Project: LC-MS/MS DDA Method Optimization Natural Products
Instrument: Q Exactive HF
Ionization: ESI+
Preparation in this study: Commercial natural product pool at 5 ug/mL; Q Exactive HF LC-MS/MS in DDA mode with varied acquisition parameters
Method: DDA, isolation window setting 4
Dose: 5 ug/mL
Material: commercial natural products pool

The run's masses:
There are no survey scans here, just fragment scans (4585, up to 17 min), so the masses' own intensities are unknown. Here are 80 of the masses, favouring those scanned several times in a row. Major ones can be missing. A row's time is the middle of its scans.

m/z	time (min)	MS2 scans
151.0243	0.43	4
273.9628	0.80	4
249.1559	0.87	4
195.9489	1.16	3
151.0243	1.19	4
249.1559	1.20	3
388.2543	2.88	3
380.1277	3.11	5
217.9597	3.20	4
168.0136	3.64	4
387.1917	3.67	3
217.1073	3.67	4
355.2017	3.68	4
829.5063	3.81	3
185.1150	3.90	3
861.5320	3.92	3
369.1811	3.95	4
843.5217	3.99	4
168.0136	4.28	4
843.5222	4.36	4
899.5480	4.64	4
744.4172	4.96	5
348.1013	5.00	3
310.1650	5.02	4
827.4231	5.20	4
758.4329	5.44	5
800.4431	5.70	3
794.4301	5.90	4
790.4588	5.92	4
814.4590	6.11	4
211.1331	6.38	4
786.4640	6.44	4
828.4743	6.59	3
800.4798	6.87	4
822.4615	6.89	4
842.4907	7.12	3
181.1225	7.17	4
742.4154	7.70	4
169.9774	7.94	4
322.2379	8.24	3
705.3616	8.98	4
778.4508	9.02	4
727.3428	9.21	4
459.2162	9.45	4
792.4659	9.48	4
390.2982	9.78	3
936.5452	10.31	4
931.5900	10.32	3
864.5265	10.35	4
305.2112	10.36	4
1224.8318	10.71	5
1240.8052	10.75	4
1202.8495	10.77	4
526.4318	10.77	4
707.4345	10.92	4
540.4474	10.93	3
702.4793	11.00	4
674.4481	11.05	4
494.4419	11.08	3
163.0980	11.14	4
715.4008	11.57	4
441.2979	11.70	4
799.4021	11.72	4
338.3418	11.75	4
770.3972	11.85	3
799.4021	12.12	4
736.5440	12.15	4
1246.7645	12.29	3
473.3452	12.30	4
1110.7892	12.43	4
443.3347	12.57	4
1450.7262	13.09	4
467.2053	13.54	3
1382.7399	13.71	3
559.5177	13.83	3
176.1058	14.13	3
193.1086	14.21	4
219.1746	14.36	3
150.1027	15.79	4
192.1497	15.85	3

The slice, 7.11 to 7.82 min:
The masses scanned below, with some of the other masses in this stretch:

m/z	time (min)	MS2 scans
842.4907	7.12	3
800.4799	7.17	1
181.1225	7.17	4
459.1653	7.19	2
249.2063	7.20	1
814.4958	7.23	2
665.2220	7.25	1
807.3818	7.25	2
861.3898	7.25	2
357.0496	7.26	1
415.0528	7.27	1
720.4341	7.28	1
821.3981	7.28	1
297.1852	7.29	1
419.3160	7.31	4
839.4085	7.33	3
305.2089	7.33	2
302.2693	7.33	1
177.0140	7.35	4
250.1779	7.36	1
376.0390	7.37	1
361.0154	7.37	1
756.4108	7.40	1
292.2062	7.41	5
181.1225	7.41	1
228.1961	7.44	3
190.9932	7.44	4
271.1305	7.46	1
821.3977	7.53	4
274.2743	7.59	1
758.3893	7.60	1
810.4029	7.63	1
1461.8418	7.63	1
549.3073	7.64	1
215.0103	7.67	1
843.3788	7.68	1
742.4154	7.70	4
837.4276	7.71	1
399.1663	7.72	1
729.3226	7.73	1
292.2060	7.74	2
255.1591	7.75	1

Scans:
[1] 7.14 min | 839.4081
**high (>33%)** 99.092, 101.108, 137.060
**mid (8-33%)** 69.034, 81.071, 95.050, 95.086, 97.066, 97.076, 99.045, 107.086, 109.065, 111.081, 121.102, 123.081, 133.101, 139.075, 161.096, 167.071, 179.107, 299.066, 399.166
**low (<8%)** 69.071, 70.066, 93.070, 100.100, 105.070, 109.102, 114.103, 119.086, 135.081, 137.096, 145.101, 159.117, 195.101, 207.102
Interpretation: C43H59N4O13+; most likely C43H58N4O13 as [M+H]+. No structure assigned. Confidence 0.93. Likely class: Naphthofurans.
Possible structures for C43H58N4O13 [M+H]+ (probability):
COC1C=COC2(C)Oc3c(C)c(O)c4c(O)c(c(C=NN5CCN(C)CC5)c(O)c4c3C2=O)NC(=O)C(C)=CC=CC(C)(O)C(O)C(C)C(O)C(C)C(OC(C)=O)C1C (0.15)
COC1C=COC2(C)Oc3c(C)c(O)c4c(O)c(c(C=NN5CCN(C)CC5)c(O)c4c3C2=O)NC(=O)C(C)=CC=CC(CO)C(O)C(C)C(O)C(C)C(OC(C)=O)C1C (0.08)
COC1C=COC2(C)Oc3c(C)c(O)c4c(O)c(c(C=NN5CCN(C)CC5)c(O)c4c3C2=O)NC(=O)C(C)=CC2OC2C(C)C(O)C(C)C(O)C(C)C(OC(C)=O)C1C (0.05)
other (0.72)
Annotated peaks:
299.066 = C15H11N2O5+
207.102 = C12H15O3+
195.101 = C11H15O3+
179.107 = C11H15O2+
167.071 = C9H11O3+
161.096 = C11H13O+
159.117 = C12H15+
145.101 = C11H13+
139.075 = C8H11O2+
137.096 = C9H13O+
137.060 = C8H9O2+
135.081 = C9H11O+
133.101 = C10H13+
123.081 = C8H11O+
121.102 = C9H13+
119.086 = C9H11+
114.103 = C5H12N3+
111.081 = C7H11O+
109.102 = C8H13+
109.065 = C7H9O+
107.086 = C8H11+
105.070 = C8H9+
101.108 = C5H13N2+
99.092 = C5H11N2+
99.045 = C5H7O2+
97.076 = C5H9N2+
97.066 = C6H9O+
95.086 = C7H11+
95.050 = C6H7O+
93.070 = C7H9+
81.071 = C6H9+
70.066 = C4H8N+
69.071 = C5H9+
69.034 = C4H5O+

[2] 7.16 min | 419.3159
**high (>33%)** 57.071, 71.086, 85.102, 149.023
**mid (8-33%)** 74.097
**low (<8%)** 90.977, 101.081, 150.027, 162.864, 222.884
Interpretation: C26H43O4+; most likely C26H42O4 as [M+H]+. No structure assigned. Confidence 0.97. Likely class: Benzene and substituted derivatives.
Annotated peaks:
149.023 = C8H5O3+
85.102 = C6H13+
71.086 = C5H11+
57.071 = C4H9+

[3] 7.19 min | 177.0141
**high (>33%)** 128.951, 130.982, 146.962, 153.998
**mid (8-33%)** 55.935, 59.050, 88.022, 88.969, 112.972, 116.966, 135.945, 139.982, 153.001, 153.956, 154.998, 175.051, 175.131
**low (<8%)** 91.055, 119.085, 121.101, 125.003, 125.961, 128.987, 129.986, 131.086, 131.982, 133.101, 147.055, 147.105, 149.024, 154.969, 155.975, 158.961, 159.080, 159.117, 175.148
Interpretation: Likely inorganic or metal-containing ion. This scan alone may not settle the call. Confidence 0.78.

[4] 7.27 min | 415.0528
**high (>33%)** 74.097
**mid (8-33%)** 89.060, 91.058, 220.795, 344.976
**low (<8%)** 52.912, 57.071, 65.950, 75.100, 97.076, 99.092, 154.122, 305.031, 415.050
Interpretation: Small ions: 99.092 C5H11N2+, 89.060 C4H9O2+.

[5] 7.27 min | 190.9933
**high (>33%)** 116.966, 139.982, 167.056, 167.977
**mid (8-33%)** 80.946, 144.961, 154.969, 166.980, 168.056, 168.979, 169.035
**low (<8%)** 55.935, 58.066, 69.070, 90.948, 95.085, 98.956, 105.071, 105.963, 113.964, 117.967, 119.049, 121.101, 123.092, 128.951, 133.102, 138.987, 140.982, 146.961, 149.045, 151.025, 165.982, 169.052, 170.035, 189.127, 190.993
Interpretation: Likely inorganic or metal-containing ion. Confidence 0.80.

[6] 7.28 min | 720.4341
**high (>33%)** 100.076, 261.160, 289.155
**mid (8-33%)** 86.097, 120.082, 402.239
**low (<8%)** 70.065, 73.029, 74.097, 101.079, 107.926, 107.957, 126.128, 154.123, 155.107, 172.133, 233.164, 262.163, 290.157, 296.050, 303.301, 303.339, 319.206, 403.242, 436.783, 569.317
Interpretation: [M+H]+ of C40H57N5O7; probably Carfilzomib, CC(C)CC(NC(=O)C(CCc1ccccc1)NC(=O)CN1CCOCC1)C(=O)NC(Cc1ccccc1)C(=O)NC(CC(C)C)C(=O)C1(C)CO1 or a near isomer. Confidence 0.80. Likely class: Polypeptides.
Annotated peaks:
402.239 = C22H32N3O4+
289.155 = C16H21N2O3+
261.160 = C15H21N2O2+
172.133 = C9H18NO2+
154.123 = C9H16NO+
120.082 = C8H10N+
100.076 = C5H10NO+
86.097 = C5H12N+

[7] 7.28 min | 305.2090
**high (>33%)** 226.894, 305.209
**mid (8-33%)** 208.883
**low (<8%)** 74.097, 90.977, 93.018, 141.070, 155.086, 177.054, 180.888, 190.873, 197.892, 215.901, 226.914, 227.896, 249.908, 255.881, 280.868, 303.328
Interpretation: Small ions: 74.097 C4H12N+.

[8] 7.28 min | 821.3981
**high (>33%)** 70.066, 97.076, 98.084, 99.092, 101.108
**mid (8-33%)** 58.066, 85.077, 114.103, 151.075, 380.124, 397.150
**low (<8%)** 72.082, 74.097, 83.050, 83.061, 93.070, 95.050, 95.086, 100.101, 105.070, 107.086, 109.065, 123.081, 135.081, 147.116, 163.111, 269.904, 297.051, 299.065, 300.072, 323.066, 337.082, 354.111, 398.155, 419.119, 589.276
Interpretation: [M+H]+ of C43H56N4O12; best candidate, uncertain: COC1C=COC2(C)Oc3c(C)c(O)c4c(c3C2=O)C(=O)C(C=NN2CCN(C)CC2)=C(NC(=O)C(C)=CC=CC(C)C(O)C(C)C(O)C(C)C(OC(C)=O)C1C)C4=O. Confidence 0.65. Likely class: Naphthofurans.
Possible structures for C43H56N4O12 [M+H]+ (probability):
COC1C=COC2(C)Oc3c(C)c(O)c4c(c3C2=O)C(=O)C(C=NN2CCN(C)CC2)=C(NC(=O)C(C)=CC=CC(C)C(O)C(C)C(O)C(C)C(OC(C)=O)C1C)C4=O (0.65)
other (0.35)
Annotated peaks:
380.124 = C20H18N3O5+
151.075 = C9H11O2+
123.081 = C8H11O+
114.103 = C5H12N3+
109.065 = C7H9O+
107.086 = C8H11+
101.108 = C5H13N2+
99.092 = C5H11N2+
97.076 = C5H9N2+
95.086 = C7H11+
93.070 = C7H9+
85.077 = C4H9N2+
83.061 = C4H7N2+
70.066 = C4H8N+
58.066 = C3H8N+

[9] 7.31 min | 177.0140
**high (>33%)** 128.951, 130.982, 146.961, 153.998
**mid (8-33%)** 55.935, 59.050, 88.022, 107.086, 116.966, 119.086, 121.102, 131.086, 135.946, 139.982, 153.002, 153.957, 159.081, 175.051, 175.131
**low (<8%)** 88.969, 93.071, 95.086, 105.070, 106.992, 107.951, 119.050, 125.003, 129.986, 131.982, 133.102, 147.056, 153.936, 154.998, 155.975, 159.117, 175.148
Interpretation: Likely inorganic or metal-containing ion. This scan alone may not settle the call. Confidence 0.78.

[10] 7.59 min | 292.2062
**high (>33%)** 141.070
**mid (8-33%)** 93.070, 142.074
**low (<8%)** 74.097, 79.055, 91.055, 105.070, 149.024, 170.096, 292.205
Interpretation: Composition C21H26N+; not identified further. Confidence 1.00. Likely class: Naphthalenes.
Annotated peaks:
292.205 = C21H26N+ (precursor)
141.070 = C11H9+
93.070 = C7H9+

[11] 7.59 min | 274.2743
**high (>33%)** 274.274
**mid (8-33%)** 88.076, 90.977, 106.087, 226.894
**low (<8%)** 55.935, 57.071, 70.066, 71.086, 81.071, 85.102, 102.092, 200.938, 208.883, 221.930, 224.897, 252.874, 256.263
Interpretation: C16H36NO2+; most likely C16H35NO2 as [M+H]+. No structure assigned. Confidence 0.91.
Possible structures (probability):
Lauryldiethanolamine, CCCCCCCCCCCCN(CCO)CCO as [M+H]+ (0.39)
Palmitic acid, CCCCCCCCCCCCCCCC(=O)O as [M+NH4]+ (0.21)
Methyl pentadecanoate, CCCCCCCCCCCCCCC(=O)OC as [M+NH4]+ (0.03)
other (0.37)
Annotated peaks:
274.274 = C16H36NO2+ (precursor)
106.087 = C4H12NO2+
102.092 = C5H12NO+
88.076 = C4H10NO+
85.102 = C6H13+
81.071 = C6H9+
71.086 = C5H11+
70.066 = C4H8N+
57.071 = C4H9+

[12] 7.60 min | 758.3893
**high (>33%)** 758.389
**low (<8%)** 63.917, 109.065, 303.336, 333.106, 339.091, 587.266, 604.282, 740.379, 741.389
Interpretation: Level 4: C43H50F3N5O4 | [M+H]+.
Annotated peaks:
758.389 = C43H51F3N5O4+ (precursor)
741.389 = C43H50F3N5O3+•
740.379 = C43H49F3N5O3+ (H2O lost)
604.282 = C40H37F3NO+
587.266 = C36H36F3NO3+•
339.091 = C14H13F2N4O4+

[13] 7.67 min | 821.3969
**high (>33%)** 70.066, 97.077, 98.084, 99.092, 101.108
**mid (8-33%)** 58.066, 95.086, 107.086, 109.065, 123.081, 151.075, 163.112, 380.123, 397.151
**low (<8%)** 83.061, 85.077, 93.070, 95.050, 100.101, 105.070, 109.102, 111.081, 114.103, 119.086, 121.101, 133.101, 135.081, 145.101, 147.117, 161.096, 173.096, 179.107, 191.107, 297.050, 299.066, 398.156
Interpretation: Composition C43H57N4O12+; not identified further. Confidence 0.98. Likely class: Naphthofurans.
Annotated peaks:
299.066 = C15H11N2O5+
297.050 = C15H9N2O5+
191.107 = C12H15O2+
179.107 = C11H15O2+
163.112 = C11H15O+
161.096 = C11H13O+
151.075 = C9H11O2+
147.117 = C11H15+
145.101 = C11H13+
135.081 = C9H11O+
123.081 = C8H11O+
121.101 = C9H13+
119.086 = C9H11+
114.103 = C5H12N3+
111.081 = C7H11O+
109.102 = C8H13+
109.065 = C7H9O+
107.086 = C8H11+
105.070 = C8H9+
101.108 = C5H13N2+
99.092 = C5H11N2+
97.077 = C5H9N2+
95.086 = C7H11+
95.050 = C6H7O+
93.070 = C7H9+
85.077 = C4H9N2+
83.061 = C4H7N2+
70.066 = C4H8N+
58.066 = C3H8N+

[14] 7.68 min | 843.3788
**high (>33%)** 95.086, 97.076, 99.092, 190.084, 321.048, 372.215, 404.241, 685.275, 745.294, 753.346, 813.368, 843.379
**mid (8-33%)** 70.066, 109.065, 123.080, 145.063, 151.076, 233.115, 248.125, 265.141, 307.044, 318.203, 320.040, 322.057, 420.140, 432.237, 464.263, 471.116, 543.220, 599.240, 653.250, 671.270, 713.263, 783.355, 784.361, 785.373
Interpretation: C43H56N4NaO12+; most likely C43H56N4O12 as [M+Na]+. No structure assigned. Confidence 0.93. Likely class: Naphthofurans.
Annotated peaks:
843.379 = C43H56N4NaO12+ (precursor)
813.368 = C42H54N4NaO11+ (CH2O lost)
785.373 = C41H54N4NaO10+ (C2H2O2 lost)
745.294 = C38H46N2NaO12+ (C5H10N2 lost)
671.270 = C34H40N4NaO9+
653.250 = C35H38N2NaO9+
599.240 = C34H35N2O8+
464.263 = C23H39NNaO7+
432.237 = C22H35NNaO6+
404.241 = C21H35NNaO5+
372.215 = C20H31NNaO4+
322.057 = C14H12NO8+
321.048 = C15H10N2NaO5+
320.040 = C14H10NO8+
318.203 = C14H28N3O5+
307.044 = C13H8N4NaO4+
248.125 = C9H18N3O5+
233.115 = C12H18NaO3+
190.084 = C9H13NNaO2+
151.076 = C9H11O2+
145.063 = C8H10NaO+
123.080 = C8H11O+
109.065 = C7H9O+
99.092 = C5H11N2+
97.076 = C5H9N2+
95.086 = C7H11+
70.066 = C4H8N+

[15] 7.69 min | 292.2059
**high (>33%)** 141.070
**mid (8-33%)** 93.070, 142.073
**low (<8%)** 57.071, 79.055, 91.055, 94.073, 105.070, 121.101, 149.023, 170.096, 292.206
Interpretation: Composition C21H26N+; not identified further. Confidence 1.00. Likely class: Naphthalenes.
Annotated peaks:
292.206 = C21H26N+ (precursor)
141.070 = C11H9+
93.070 = C7H9+

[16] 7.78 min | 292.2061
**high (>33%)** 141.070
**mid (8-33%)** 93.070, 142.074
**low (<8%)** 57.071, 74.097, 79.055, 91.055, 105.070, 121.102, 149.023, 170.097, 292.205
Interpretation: Composition C21H26N+; not identified further. Confidence 1.00. Likely class: Naphthalenes.
Annotated peaks:
292.205 = C21H26N+ (precursor)
141.070 = C11H9+
93.070 = C7H9+

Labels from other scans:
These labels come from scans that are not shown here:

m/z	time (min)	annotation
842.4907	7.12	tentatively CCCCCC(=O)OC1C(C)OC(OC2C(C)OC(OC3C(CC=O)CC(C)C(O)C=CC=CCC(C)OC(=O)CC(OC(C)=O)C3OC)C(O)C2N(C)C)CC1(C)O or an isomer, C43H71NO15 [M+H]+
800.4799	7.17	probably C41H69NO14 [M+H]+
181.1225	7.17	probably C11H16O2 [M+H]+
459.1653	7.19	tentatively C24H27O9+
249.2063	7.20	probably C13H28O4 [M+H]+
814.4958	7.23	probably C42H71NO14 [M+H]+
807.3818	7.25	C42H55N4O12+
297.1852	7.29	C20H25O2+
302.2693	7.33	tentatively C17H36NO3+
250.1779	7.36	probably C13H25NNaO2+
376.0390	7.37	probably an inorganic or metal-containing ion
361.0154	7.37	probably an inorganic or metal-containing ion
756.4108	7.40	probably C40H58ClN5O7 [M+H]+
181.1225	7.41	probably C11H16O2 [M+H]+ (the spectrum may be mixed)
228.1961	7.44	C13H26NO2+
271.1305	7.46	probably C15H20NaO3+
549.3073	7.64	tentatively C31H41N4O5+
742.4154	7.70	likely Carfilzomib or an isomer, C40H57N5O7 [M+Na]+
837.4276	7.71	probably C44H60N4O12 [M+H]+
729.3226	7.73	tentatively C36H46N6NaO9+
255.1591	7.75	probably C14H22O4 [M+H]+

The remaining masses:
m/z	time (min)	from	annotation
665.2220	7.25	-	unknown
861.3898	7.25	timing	probably [M+Na]+ of the molecule that gives 839.4085 (C43H58N4O13)
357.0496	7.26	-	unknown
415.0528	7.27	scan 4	unknown
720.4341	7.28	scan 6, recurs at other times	likely Carfilzomib or an isomer, C40H57N5O7 [M+H]+ (perhaps background, or a peak's tail)
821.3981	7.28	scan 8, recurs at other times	tentatively COC1C=COC2(C)Oc3c(C)c(O)c4c(c3C2=O)C(=O)C(C=NN2CCN(C)CC2)=C(NC(=O)C(C)=CC=CC(C)C(O)C(C)C(O)C(C)C(OC(C)=O)C1C)C4=O, C43H56N4O12 [M+H]+ (perhaps background, or a peak's tail)
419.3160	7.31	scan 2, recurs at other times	probably C26H42O4 [M+H]+ (perhaps background, or a peak's tail)
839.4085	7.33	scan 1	probably C43H58N4O13 [M+H]+
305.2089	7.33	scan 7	unknown
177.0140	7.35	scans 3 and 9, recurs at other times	probably an inorganic or metal-containing ion (perhaps background, or a peak's tail)
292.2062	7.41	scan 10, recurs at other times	C21H26N+ (perhaps background, or a peak's tail)
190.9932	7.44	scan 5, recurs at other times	probably an inorganic or metal-containing ion (perhaps background, or a peak's tail)
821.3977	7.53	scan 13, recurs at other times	C43H57N4O12+ (perhaps background, or a peak's tail)
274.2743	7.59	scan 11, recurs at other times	probably C16H35NO2 [M+H]+ (perhaps background, or a peak's tail)
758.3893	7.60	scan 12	probably C43H50F3N5O4 [M+H]+
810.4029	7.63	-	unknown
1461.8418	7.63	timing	probably [2M+Na]+ of the molecule that gives 742.4154 (likely Carfilzomib or an isomer)
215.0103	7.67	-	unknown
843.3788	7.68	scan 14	probably C43H56N4O12 [M+Na]+
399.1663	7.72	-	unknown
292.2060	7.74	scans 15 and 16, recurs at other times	C21H26N+ (perhaps background, or a peak's tail)

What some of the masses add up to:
- At 7.33 min, 2 masses probably come from one molecule, C43H58N4O13: 839.4085 [M+H]+ and 861.3898 [M+Na]+.
- At 7.70 min, 2 masses probably come from one molecule, likely Carfilzomib or an isomer (C40H57N5O7): 742.4154 [M+Na]+ and 1461.8418 [2M+Na]+.